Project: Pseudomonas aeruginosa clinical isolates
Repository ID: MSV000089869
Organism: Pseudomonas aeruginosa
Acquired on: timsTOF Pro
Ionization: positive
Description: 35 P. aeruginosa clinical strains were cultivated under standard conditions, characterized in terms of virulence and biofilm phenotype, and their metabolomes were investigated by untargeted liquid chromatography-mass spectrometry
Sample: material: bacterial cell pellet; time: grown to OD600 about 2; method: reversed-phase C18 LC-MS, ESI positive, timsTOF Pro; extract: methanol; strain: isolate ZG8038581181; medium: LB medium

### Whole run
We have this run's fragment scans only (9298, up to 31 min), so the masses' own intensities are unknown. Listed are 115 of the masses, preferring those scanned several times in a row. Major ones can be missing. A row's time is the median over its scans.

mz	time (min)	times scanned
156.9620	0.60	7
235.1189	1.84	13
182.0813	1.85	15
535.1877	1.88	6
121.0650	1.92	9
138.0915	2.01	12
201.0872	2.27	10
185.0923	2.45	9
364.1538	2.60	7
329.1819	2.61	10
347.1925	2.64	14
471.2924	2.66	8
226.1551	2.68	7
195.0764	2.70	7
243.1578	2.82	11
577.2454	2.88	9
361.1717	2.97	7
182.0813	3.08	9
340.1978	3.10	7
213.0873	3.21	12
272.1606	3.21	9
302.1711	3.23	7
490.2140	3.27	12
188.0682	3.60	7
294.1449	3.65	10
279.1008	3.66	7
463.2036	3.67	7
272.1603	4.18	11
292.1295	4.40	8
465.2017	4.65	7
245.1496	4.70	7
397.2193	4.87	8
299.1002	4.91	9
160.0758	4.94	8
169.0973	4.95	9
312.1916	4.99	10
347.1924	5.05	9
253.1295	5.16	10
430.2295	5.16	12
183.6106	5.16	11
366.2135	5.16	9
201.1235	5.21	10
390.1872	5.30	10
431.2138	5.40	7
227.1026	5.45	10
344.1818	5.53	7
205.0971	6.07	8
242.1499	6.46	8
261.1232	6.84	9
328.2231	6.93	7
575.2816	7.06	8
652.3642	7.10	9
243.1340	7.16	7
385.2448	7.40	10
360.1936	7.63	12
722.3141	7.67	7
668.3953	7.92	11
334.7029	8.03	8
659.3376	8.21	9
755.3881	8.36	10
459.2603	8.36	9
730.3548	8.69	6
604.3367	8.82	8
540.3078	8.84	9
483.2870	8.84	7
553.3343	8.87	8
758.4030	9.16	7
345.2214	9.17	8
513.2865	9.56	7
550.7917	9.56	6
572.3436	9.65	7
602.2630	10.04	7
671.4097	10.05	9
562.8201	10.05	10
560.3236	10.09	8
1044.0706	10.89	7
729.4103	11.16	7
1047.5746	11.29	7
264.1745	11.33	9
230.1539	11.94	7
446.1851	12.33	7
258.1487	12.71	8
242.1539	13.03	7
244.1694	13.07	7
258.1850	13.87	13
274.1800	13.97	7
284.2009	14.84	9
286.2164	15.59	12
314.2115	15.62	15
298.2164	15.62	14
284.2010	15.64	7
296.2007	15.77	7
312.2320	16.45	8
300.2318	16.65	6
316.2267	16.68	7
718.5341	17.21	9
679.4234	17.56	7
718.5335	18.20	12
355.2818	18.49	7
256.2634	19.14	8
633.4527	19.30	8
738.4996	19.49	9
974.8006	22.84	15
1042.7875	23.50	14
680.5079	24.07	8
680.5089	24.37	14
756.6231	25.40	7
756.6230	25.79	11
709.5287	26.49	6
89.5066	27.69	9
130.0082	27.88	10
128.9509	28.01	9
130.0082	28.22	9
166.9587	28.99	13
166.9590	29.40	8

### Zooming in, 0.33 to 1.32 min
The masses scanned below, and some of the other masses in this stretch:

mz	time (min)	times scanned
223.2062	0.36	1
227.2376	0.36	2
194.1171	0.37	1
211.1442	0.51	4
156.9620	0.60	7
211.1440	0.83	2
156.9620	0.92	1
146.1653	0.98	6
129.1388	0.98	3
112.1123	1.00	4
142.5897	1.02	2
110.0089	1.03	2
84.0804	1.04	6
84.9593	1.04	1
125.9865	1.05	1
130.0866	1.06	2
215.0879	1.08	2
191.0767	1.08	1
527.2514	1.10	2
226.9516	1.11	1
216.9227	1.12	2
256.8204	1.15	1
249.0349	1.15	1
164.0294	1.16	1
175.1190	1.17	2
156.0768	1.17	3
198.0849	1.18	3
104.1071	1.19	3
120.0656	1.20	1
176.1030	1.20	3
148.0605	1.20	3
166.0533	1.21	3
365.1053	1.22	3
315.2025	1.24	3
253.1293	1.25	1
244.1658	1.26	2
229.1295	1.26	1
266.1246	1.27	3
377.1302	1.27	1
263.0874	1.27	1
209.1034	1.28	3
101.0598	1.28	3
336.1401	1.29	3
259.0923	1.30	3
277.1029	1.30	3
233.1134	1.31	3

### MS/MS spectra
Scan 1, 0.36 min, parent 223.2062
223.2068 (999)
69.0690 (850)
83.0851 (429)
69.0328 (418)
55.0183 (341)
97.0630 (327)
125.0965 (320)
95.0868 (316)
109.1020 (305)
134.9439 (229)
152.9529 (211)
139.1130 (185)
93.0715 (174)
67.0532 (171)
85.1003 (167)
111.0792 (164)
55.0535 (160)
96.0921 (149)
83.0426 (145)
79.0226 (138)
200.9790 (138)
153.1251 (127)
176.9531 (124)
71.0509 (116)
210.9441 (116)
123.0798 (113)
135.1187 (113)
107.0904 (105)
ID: Best ion formula, uncertain: C15H27O+.

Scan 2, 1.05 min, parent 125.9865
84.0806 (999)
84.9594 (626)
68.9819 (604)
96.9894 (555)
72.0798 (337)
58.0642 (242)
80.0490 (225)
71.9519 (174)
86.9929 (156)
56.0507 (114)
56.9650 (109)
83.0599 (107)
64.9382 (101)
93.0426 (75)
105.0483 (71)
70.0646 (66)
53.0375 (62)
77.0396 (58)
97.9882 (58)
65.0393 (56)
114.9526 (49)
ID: Reads as inorganic or metal-containing ion. A better scan would help confirm this.

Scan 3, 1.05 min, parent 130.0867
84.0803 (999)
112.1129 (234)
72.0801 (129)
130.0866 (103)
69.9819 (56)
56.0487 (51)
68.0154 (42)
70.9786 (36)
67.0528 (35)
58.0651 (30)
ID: C6H12NO2+; most likely C6H11NO2 as [M+H]+. No structure assigned.
Peak formulas, by exact mass:
- 130.0866 = C6H12NO2+ (precursor)
- 84.0803 = C5H10N+ loss of CH2O2
- 72.0801 = C4H10N+ loss of C2H2O2
- 56.0487 = C3H6N+ loss of C3H6O2
Ranked candidates for C6H11NO2 [M+H]+:
- Pipecolic acid, O=C(O)C1CCCCN1: 28%
- not listed: 72%

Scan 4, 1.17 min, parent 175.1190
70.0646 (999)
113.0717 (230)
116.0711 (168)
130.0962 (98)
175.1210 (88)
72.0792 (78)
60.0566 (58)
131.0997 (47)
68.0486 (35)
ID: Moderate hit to Arginine, N=C(N)NCCCC(N)C(=O)O; C6H14N4O2 as [M+H]+. The formula is firmer than the structure.
Peak formulas, by exact mass:
- 175.1210 = C6H15N4O2+ (precursor)
- 116.0711 = C5H10NO2+ loss of CH5N3
- 70.0646 = C4H8N+

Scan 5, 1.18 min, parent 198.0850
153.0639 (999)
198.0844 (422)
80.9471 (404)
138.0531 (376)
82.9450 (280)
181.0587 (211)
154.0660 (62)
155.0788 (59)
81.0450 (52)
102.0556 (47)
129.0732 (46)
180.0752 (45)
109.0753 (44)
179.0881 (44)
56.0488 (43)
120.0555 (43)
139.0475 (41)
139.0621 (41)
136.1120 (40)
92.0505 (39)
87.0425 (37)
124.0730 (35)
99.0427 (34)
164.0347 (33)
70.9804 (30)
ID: Best structure, with high confidence: Citrulline, NC(=O)NCCCC(N)C(=O)O (C6H13N3O3, [M+Na]+).
Peak formulas, by exact mass:
- 198.0844 = C6H13N3NaO3+ (precursor)
- 181.0587 = C6H10N2NaO3+ loss of NH3
- 180.0752 = C6H11N3NaO2+ loss of H2O
- 155.0788 = C5H12N2NaO2+ loss of HNCO
- 153.0639 = C5H10N2NaO2+ loss of CH3NO
- 139.0475 = C4H8N2NaO2+ loss of C2H5NO
- 138.0531 = C5H9NNaO2+ loss of CH4N2O
- 120.0555 = C6H6N3+
- 109.0753 = C6H9N2+
- 102.0556 = C4H8NO2+ loss of C2H5N2NaO
- 81.0450 = C4H5N2+
- 56.0488 = C3H6N+
Ranked candidates for C6H13N3O3 [M+Na]+:
- Citrulline, NC(=O)NCCCC(N)C(=O)O: 91%
- not listed: 9%

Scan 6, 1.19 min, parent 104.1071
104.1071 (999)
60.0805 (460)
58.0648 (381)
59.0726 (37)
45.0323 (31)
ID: Best structure, with high confidence: Choline, C[N+](C)(C)CCO (C5H14NO, [M]+). Class: Organonitrogen compounds.
Peak formulas, by exact mass:
- 104.1071 = C5H14NO+ (precursor)
- 60.0805 = C3H10N+ protonated trimethylamine
- 58.0648 = C3H8N+ dimethyliminium
Ranked candidates for C5H14NO [M]+:
- Choline, C[N+](C)(C)CCO: 91%
- not listed: 9%

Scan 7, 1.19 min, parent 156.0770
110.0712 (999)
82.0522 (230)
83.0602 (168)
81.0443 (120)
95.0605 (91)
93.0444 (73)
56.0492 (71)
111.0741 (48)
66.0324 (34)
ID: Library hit: histidine; C6H9N3O2; [M+H]+; NC(Cc1cnc[nH]1)C(=O)O.
Peak formulas, by exact mass:
- 110.0712 = C5H8N3+ histidine immonium
- 95.0605 = C5H7N2+ loss of CH3NO2
- 93.0444 = C5H5N2+ loss of CH5NO2
- 83.0602 = C4H7N2+ loss of C2H3NO2
- 81.0443 = C4H5N2+ loss of C2H5NO2
- 56.0492 = C3H6N+

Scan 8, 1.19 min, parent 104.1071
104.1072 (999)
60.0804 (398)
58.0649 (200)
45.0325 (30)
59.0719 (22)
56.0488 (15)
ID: Best structure, with high confidence: Choline, C[N+](C)(C)CCO (C5H14NO, [M]+).
Peak formulas, by exact mass:
- 104.1072 = C5H14NO+ (precursor)
- 60.0804 = C3H10N+ protonated trimethylamine
- 58.0649 = C3H8N+ dimethyliminium
Ranked candidates for C5H14NO [M]+:
- Choline, C[N+](C)(C)CCO: 93%
- not listed: 7%

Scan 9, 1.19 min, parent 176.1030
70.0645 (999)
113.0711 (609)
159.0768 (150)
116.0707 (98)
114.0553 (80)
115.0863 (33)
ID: Comes out with scan 5, and the two masses fit one molecule, C6H13N3O3, as [M+Na]+ there and [M+H]+ here. Level 2: Citrulline | C6H13N3O3 | [M+H]+ | NC(=O)NCCCC(N)C(=O)O.
Peak formulas, by exact mass:
- 159.0768 = C6H11N2O3+ loss of NH3
- 116.0707 = C5H10NO2+ loss of CH4N2O
- 115.0863 = C5H11N2O+ loss of CH3NO2
- 114.0553 = C5H8NO2+ loss of CH6N2O
- 113.0711 = C5H9N2O+ loss of CH5NO2
- 70.0645 = C4H8N+

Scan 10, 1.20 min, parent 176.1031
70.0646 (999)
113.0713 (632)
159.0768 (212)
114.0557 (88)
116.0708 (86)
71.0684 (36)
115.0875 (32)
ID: Appears at about the same time as scan 5, and together they fit one molecule, C6H13N3O3, as [M+Na]+ there and [M+H]+ here. Level 2: Citrulline | C6H13N3O3 | [M+H]+ | NC(=O)NCCCC(N)C(=O)O.
Peak formulas, by exact mass:
- 159.0768 = C6H11N2O3+ loss of NH3
- 116.0708 = C5H10NO2+ loss of CH4N2O
- 115.0875 = C5H11N2O+ loss of CH3NO2
- 114.0557 = C5H8NO2+ loss of CH6N2O
- 113.0713 = C5H9N2O+ loss of CH5NO2
- 70.0646 = C4H8N+

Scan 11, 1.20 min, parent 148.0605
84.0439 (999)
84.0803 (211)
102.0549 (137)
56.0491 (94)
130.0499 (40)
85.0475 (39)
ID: Level 2: glutamic acid | C5H9NO4 | [M+H]+ | NC(CCC(=O)O)C(=O)O.
Peak formulas, by exact mass:
- 130.0499 = C5H8NO3+ loss of H2O
- 102.0549 = C4H8NO2+ loss of CH2O2
- 84.0439 = C4H6NO+ loss of CH2O2 + H2O
- 56.0491 = C3H6N+ loss of C2H4O4

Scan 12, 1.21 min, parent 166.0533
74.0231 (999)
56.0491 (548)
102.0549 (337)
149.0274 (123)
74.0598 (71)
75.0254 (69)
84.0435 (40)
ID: Neutral formula C5H11NO3S ([M+H]+); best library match Methionine sulfoxide, SMILES NC(CC[S+](C)[O-])C(=O)O.
Peak formulas, by exact mass:
- 149.0274 = C5H9O3S+ loss of NH3
- 102.0549 = C4H8NO2+ loss of CH4OS
- 74.0598 = C3H8NO+ loss of C2H4O2S
- 74.0231 = C2H4NO2+ loss of C3H8OS
- 56.0491 = C3H6N+

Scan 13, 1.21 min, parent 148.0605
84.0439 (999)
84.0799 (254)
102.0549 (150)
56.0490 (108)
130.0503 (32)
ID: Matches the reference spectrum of glutamic acid. Formula C5H9NO4, ion [M+H]+, structure OC(=O)C(N)CCC(=O)O.
Peak formulas, by exact mass:
- 130.0503 = C5H8NO3+ loss of H2O
- 102.0549 = C4H8NO2+ loss of CH2O2
- 84.0439 = C4H6NO+ loss of CH2O2 + H2O
- 56.0490 = C3H6N+ loss of C2H4O4

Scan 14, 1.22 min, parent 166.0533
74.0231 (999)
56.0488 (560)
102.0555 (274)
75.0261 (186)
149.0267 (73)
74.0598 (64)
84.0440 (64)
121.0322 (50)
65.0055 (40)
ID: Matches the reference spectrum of Methionine sulfoxide. Formula C5H11NO3S, ion [M+H]+, structure C[S+]([O-])CCC(N)C(=O)O.
Peak formulas, by exact mass:
- 149.0267 = C5H9O3S+ loss of NH3
- 121.0322 = C4H9O2S+ loss of CH3NO
- 102.0555 = C4H8NO2+ loss of CH4OS
- 84.0440 = C4H6NO+
- 74.0598 = C3H8NO+ loss of C2H4O2S
- 74.0231 = C2H4NO2+ loss of C3H8OS
- 65.0055 = CH5OS+
- 56.0488 = C3H6N+

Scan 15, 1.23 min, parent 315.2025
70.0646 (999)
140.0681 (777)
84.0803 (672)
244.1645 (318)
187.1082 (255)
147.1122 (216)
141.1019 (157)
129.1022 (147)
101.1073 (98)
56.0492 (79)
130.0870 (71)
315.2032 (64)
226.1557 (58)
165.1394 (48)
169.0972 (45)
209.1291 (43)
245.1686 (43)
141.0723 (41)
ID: alanylprolyllysine, CC(N)C(=O)N1CCCC1C(=O)NC(CCCCN)C(=O)O or a close isomer (C14H26N4O4, [M+H]+).
Peak formulas, by exact mass:
- 315.2032 = C14H27N4O4+ (precursor)
- 226.1557 = C11H20N3O2+ loss of C3H7NO2
- 209.1291 = C11H17N2O2+
- 187.1082 = C8H15N2O3+
- 169.0972 = C8H13N2O2+
- 165.1394 = C10H17N2+
- 147.1122 = C6H15N2O2+
- 141.1019 = C7H13N2O+
- 130.0870 = C6H12NO2+
- 129.1022 = C6H13N2O+
- 101.1073 = C5H13N2+
- 84.0803 = C5H10N+
- 70.0646 = C4H8N+
- 56.0492 = C3H6N+
Ranked candidates for C14H26N4O4 [M+H]+:
- alanylprolyllysine, CC(N)C(=O)N1CCCC1C(=O)NC(CCCCN)C(=O)O: 43%
- Lys-Pro-Ala, CC(NC(=O)C1CCCN1C(=O)C(N)CCCCN)C(=O)O: 9%
- not listed: 48%

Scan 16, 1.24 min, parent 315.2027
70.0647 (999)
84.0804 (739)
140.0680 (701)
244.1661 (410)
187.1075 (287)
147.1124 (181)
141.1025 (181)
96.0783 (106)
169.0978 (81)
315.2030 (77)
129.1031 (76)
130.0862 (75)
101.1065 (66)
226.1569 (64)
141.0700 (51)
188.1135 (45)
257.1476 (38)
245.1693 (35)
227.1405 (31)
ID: alanylprolyllysine, CC(N)C(=O)N1CCCC1C(=O)NC(CCCCN)C(=O)O or a close isomer (C14H26N4O4, [M+H]+).
Peak formulas, by exact mass:
- 315.2030 = C14H27N4O4+ (precursor)
- 244.1661 = C11H22N3O3+ loss of C3H5NO
- 187.1075 = C8H15N2O3+
- 169.0978 = C8H13N2O2+
- 147.1124 = C6H15N2O2+
- 141.1025 = C7H13N2O+
- 130.0862 = C6H12NO2+
- 129.1031 = C6H13N2O+
- 101.1065 = C5H13N2+
- 84.0804 = C5H10N+
- 70.0647 = C4H8N+
Ranked candidates for C14H26N4O4 [M+H]+:
- alanylprolyllysine, CC(N)C(=O)N1CCCC1C(=O)NC(CCCCN)C(=O)O: 43%
- Lys-Pro-Ala, CC(NC(=O)C1CCCN1C(=O)C(N)CCCCN)C(=O)O: 9%
- not listed: 48%

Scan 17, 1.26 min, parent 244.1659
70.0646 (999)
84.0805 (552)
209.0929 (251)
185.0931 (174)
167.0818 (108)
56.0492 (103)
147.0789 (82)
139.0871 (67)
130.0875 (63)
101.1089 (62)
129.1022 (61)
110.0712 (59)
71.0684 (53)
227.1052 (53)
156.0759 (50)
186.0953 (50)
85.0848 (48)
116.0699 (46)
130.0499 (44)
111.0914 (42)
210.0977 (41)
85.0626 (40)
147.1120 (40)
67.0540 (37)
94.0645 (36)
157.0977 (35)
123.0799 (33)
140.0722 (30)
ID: The ion is C11H22N3O3+. May be an in-source fragment.
Peak formulas, by exact mass:
- 185.0931 = C8H13N2O3+ loss of C3H9N
- 167.0818 = C8H11N2O2+
- 156.0759 = C6H10N3O2+ loss of C5H12O
- 139.0871 = C7H11N2O+
- 130.0499 = C5H8NO3+
- 129.1022 = C6H13N2O+
- 116.0699 = C5H10NO2+
- 111.0914 = C6H11N2+
- 110.0712 = C5H8N3+
- 84.0805 = C5H10N+
- 70.0646 = C4H8N+
- 56.0492 = C3H6N+

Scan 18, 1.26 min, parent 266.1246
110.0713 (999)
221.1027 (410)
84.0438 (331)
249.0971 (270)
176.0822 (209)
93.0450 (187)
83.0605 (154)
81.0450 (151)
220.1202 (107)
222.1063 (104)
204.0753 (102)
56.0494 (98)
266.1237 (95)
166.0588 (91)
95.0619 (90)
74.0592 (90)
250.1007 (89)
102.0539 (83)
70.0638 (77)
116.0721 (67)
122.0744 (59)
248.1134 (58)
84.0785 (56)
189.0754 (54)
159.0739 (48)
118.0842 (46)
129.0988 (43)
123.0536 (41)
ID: C11H16N5O3+; most likely C11H15N5O3 as [M+H]+. No structure assigned. Class: Carboxylic acids and derivatives.
Peak formulas, by exact mass:
- 266.1237 = C11H16N5O3+ (precursor)
- 248.1134 = C11H14N5O2+ loss of H2O
- 221.1027 = C10H13N4O2+ loss of CH3NO
- 220.1202 = C10H14N5O+ loss of CH2O2
- 176.0822 = C9H10N3O+ loss of C2H6N2O2
- 110.0713 = C5H8N3+
- 93.0450 = C5H5N2+
- 84.0438 = C4H6NO+
- 83.0605 = C4H7N2+
- 81.0450 = C4H5N2+
- 74.0592 = C3H8NO+
- 56.0494 = C3H6N+
Ranked candidates:
- NC(=O)CCC1NC(=O)C(Cc2cnc[nH]2)NC1=O as [M+H]+ (in silico): 16%
- NC(=O)C(Cc1cnc[nH]1)NC(=O)C1CCC(=O)N1 as [M+H]+: 6%
- glutaminylhistidine, NC(=O)CCC(N)C(=O)NC(Cc1cnc[nH]1)C(=O)O as [M+H-H2O]+: 3%
- not listed: 75%

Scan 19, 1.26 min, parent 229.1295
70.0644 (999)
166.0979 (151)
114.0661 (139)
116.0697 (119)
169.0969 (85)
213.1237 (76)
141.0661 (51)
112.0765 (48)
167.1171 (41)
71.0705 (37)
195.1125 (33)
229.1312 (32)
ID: [M+H]+ of C9H16N4O3, probably CC1NC(=NCCCC(N)C(=O)O)N=C1O.
Peak formulas, by exact mass:
- 229.1312 = C9H17N4O3+ (precursor)
- 169.0969 = C8H13N2O2+ loss of CH4N2O
- 166.0979 = C8H12N3O+ loss of CH5NO2
- 141.0661 = C6H9N2O2+ loss of C3H8N2O
- 114.0661 = C4H8N3O+
- 112.0765 = C6H10NO+
- 70.0644 = C4H8N+
Ranked candidates for C9H16N4O3 [M+H]+:
- CC1NC(=NCCCC(N)C(=O)O)N=C1O: 84%
- not listed: 16%

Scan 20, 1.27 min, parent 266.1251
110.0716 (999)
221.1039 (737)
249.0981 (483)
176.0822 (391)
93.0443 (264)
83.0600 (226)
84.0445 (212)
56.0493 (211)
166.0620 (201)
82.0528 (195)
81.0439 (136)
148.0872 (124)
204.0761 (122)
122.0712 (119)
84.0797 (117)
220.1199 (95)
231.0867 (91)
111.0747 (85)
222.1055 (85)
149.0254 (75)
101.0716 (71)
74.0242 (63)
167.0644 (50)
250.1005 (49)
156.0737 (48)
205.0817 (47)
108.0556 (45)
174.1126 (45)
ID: C11H16N5O3+; most likely C11H15N5O3 as [M+H]+. No structure assigned.
Peak formulas, by exact mass:
- 249.0981 = C11H13N4O3+ loss of NH3
- 221.1039 = C10H13N4O2+ loss of CH3NO
- 220.1199 = C10H14N5O+ loss of CH2O2
- 204.0761 = C10H10N3O2+ loss of CH6N2O
- 176.0822 = C9H10N3O+ loss of C2H6N2O2
- 166.0620 = C7H8N3O2+
- 148.0872 = C8H10N3+
- 122.0712 = C6H8N3+
- 110.0716 = C5H8N3+
- 108.0556 = C5H6N3+
- 101.0716 = C4H9N2O+
- 93.0443 = C5H5N2+
- 84.0445 = C4H6NO+
- 83.0600 = C4H7N2+
- 81.0439 = C4H5N2+
- 74.0242 = C2H4NO2+
- 56.0493 = C3H6N+
Ranked candidates:
- NC(=O)CCC1NC(=O)C(Cc2cnc[nH]2)NC1=O as [M+H]+ (in silico): 16%
- NC(=O)C(Cc1cnc[nH]1)NC(=O)C1CCC(=O)N1 as [M+H]+: 6%
- glutaminylhistidine, NC(=O)CCC(N)C(=O)NC(Cc1cnc[nH]1)C(=O)O as [M+H-H2O]+: 3%
- not listed: 75%

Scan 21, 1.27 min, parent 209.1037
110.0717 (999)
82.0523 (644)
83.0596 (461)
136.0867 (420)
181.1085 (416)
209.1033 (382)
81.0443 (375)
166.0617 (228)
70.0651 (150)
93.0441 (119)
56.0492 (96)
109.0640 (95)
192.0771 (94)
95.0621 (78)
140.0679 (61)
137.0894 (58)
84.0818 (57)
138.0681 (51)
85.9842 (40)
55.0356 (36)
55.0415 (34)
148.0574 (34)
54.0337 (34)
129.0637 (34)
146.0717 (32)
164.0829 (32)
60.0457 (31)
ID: C9H13N4O2+; most likely C9H12N4O2 as [M+H]+. No structure assigned. Class: Carboxylic acids and derivatives.
Peak formulas, by exact mass:
- 209.1033 = C9H13N4O2+ (precursor)
- 192.0771 = C9H10N3O2+ loss of NH3
- 181.1085 = C8H13N4O+ loss of CO
- 166.0617 = C7H8N3O2+ loss of C2H5N
- 136.0867 = C7H10N3+ loss of C2H3NO2
- 110.0717 = C5H8N3+ loss of C4H5NO2
- 109.0640 = C7H9O+
- 93.0441 = C5H5N2+
- 83.0596 = C4H7N2+
- 81.0443 = C4H5N2+
- 70.0651 = C4H8N+
- 56.0492 = C3H6N+
Ranked candidates for C9H12N4O2 [M+H]+:
- 3-(1H-imidazol-5-ylmethyl)-6-methylpiperazine-2,5-dione, CC1NC(=O)C(Cc2cnc[nH]2)NC1=O (in silico): 15%
- CC1N=C(C(N)Cc2cnc[nH]2)OC1=O (in silico): 3%
- not listed: 82%

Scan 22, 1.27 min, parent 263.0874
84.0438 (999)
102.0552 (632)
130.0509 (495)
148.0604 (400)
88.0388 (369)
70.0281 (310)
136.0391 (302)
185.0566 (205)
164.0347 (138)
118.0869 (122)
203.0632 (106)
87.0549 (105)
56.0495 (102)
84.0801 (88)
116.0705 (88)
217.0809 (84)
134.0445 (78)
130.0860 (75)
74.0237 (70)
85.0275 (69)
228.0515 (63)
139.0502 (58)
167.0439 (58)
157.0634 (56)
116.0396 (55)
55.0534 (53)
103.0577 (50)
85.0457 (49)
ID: Likely Asp-Glu, NC(CC(=O)O)C(=O)NC(CCC(=O)O)C(=O)O or a close isomer (C9H14N2O7, [M+H]+).
Peak formulas, by exact mass:
- 185.0566 = C7H9N2O4+ loss of C2H6O3
- 164.0347 = C8H6NO3+
- 148.0604 = C5H10NO4+
- 139.0502 = C6H7N2O2+
- 136.0391 = C7H6NO2+
- 134.0445 = C4H8NO4+
- 130.0860 = C6H12NO2+
- 130.0509 = C5H8NO3+
- 118.0869 = C5H12NO2+
- 116.0705 = C5H10NO2+
- 102.0552 = C4H8NO2+
- 88.0388 = C3H6NO2+
- 87.0549 = C3H7N2O+
- 84.0801 = C5H10N+
- 84.0438 = C4H6NO+
- 74.0237 = C2H4NO2+
- 70.0281 = C3H4NO+
- 56.0495 = C3H6N+
- 55.0534 = C4H7+

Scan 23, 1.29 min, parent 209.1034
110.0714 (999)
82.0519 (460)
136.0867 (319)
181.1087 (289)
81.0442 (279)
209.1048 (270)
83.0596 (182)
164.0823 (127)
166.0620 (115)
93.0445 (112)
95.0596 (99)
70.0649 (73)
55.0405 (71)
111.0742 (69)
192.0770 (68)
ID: C9H13N4O2+; most likely C9H12N4O2 as [M+H]+. No structure assigned.
Peak formulas, by exact mass:
- 209.1048 = C9H13N4O2+ (precursor)
- 192.0770 = C9H10N3O2+ loss of NH3
- 181.1087 = C8H13N4O+ loss of CO
- 166.0620 = C7H8N3O2+ loss of C2H5N
- 164.0823 = C8H10N3O+ loss of CH3NO
- 136.0867 = C7H10N3+ loss of C2H3NO2
- 110.0714 = C5H8N3+ loss of C4H5NO2
- 95.0596 = C5H7N2+
- 93.0445 = C5H5N2+
- 83.0596 = C4H7N2+
- 81.0442 = C4H5N2+
- 70.0649 = C4H8N+
Ranked candidates for C9H12N4O2 [M+H]+:
- 3-(1H-imidazol-5-ylmethyl)-6-methylpiperazine-2,5-dione, CC1NC(=O)C(Cc2cnc[nH]2)NC1=O (in silico): 15%
- CC1N=C(C(N)Cc2cnc[nH]2)OC1=O (in silico): 3%
- not listed: 82%

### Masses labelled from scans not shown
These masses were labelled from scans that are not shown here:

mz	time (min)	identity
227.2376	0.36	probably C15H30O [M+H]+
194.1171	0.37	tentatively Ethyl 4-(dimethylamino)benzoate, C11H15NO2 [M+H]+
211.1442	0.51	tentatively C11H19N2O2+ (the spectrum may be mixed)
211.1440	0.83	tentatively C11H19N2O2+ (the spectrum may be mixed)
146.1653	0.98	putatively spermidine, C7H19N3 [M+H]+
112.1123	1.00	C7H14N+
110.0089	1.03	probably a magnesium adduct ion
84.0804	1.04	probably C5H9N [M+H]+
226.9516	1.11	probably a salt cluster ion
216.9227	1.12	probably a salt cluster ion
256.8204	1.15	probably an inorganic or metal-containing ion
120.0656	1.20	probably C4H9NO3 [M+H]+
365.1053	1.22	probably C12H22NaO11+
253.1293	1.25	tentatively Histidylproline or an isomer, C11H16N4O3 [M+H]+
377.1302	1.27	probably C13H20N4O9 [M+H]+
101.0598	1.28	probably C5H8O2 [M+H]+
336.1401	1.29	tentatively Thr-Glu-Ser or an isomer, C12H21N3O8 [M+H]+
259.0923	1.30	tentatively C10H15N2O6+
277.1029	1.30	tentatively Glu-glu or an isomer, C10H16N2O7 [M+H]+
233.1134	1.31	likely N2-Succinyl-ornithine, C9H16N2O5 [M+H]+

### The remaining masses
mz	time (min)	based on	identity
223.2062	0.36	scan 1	tentatively C15H27O+
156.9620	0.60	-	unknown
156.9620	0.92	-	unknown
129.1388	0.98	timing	probably [M+H-NH3]+ of the molecule that gives 146.1653 (putatively spermidine)
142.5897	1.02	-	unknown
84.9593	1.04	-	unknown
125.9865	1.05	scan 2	probably an inorganic or metal-containing ion
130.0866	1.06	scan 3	probably C6H11NO2 [M+H]+
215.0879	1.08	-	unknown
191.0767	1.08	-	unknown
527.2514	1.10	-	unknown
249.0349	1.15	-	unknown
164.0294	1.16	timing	probably [M+2Na-H]+ of the molecule that gives 120.0656 (C4H9NO3)
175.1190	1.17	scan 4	tentatively Arginine or an isomer, C6H14N4O2 [M+H]+
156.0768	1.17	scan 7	putatively histidine, C6H9N3O2 [M+H]+
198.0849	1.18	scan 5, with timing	probably [M+Na]+ of the molecule that gives 176.1030 (putatively Citrulline)
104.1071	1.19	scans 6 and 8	Choline, C5H14NO [M]+
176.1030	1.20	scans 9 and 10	putatively Citrulline, C6H13N3O3 [M+H]+
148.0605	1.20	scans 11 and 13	putatively glutamic acid, C5H9NO4 [M+H]+
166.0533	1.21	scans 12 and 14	putatively Methionine sulfoxide, C5H11NO3S [M+H]+
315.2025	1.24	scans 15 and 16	alanylprolyllysine or an isomer, C14H26N4O4 [M+H]+
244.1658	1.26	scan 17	C11H22N3O3+
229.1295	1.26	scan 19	likely CC1NC(=NCCCC(N)C(=O)O)N=C1O, C9H16N4O3 [M+H]+
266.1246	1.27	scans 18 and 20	probably C11H15N5O3 [M+H]+
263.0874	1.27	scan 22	likely Asp-Glu or an isomer, C9H14N2O7 [M+H]+
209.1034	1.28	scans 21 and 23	probably C9H12N4O2 [M+H]+

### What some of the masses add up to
- At 0.98 min, 2 masses probably come from one molecule, putatively spermidine (C7H19N3): 146.1653 [M+H]+ and 129.1388 [M+H-NH3]+.
- At 1.20 min, 2 masses probably come from one molecule, C4H9NO3: 120.0656 [M+H]+ and 164.0294 [M+2Na-H]+.
- At 1.20 min, 2 masses probably come from one molecule, putatively Citrulline (C6H13N3O3): 176.1030 [M+H]+ and 198.0849 [M+Na]+.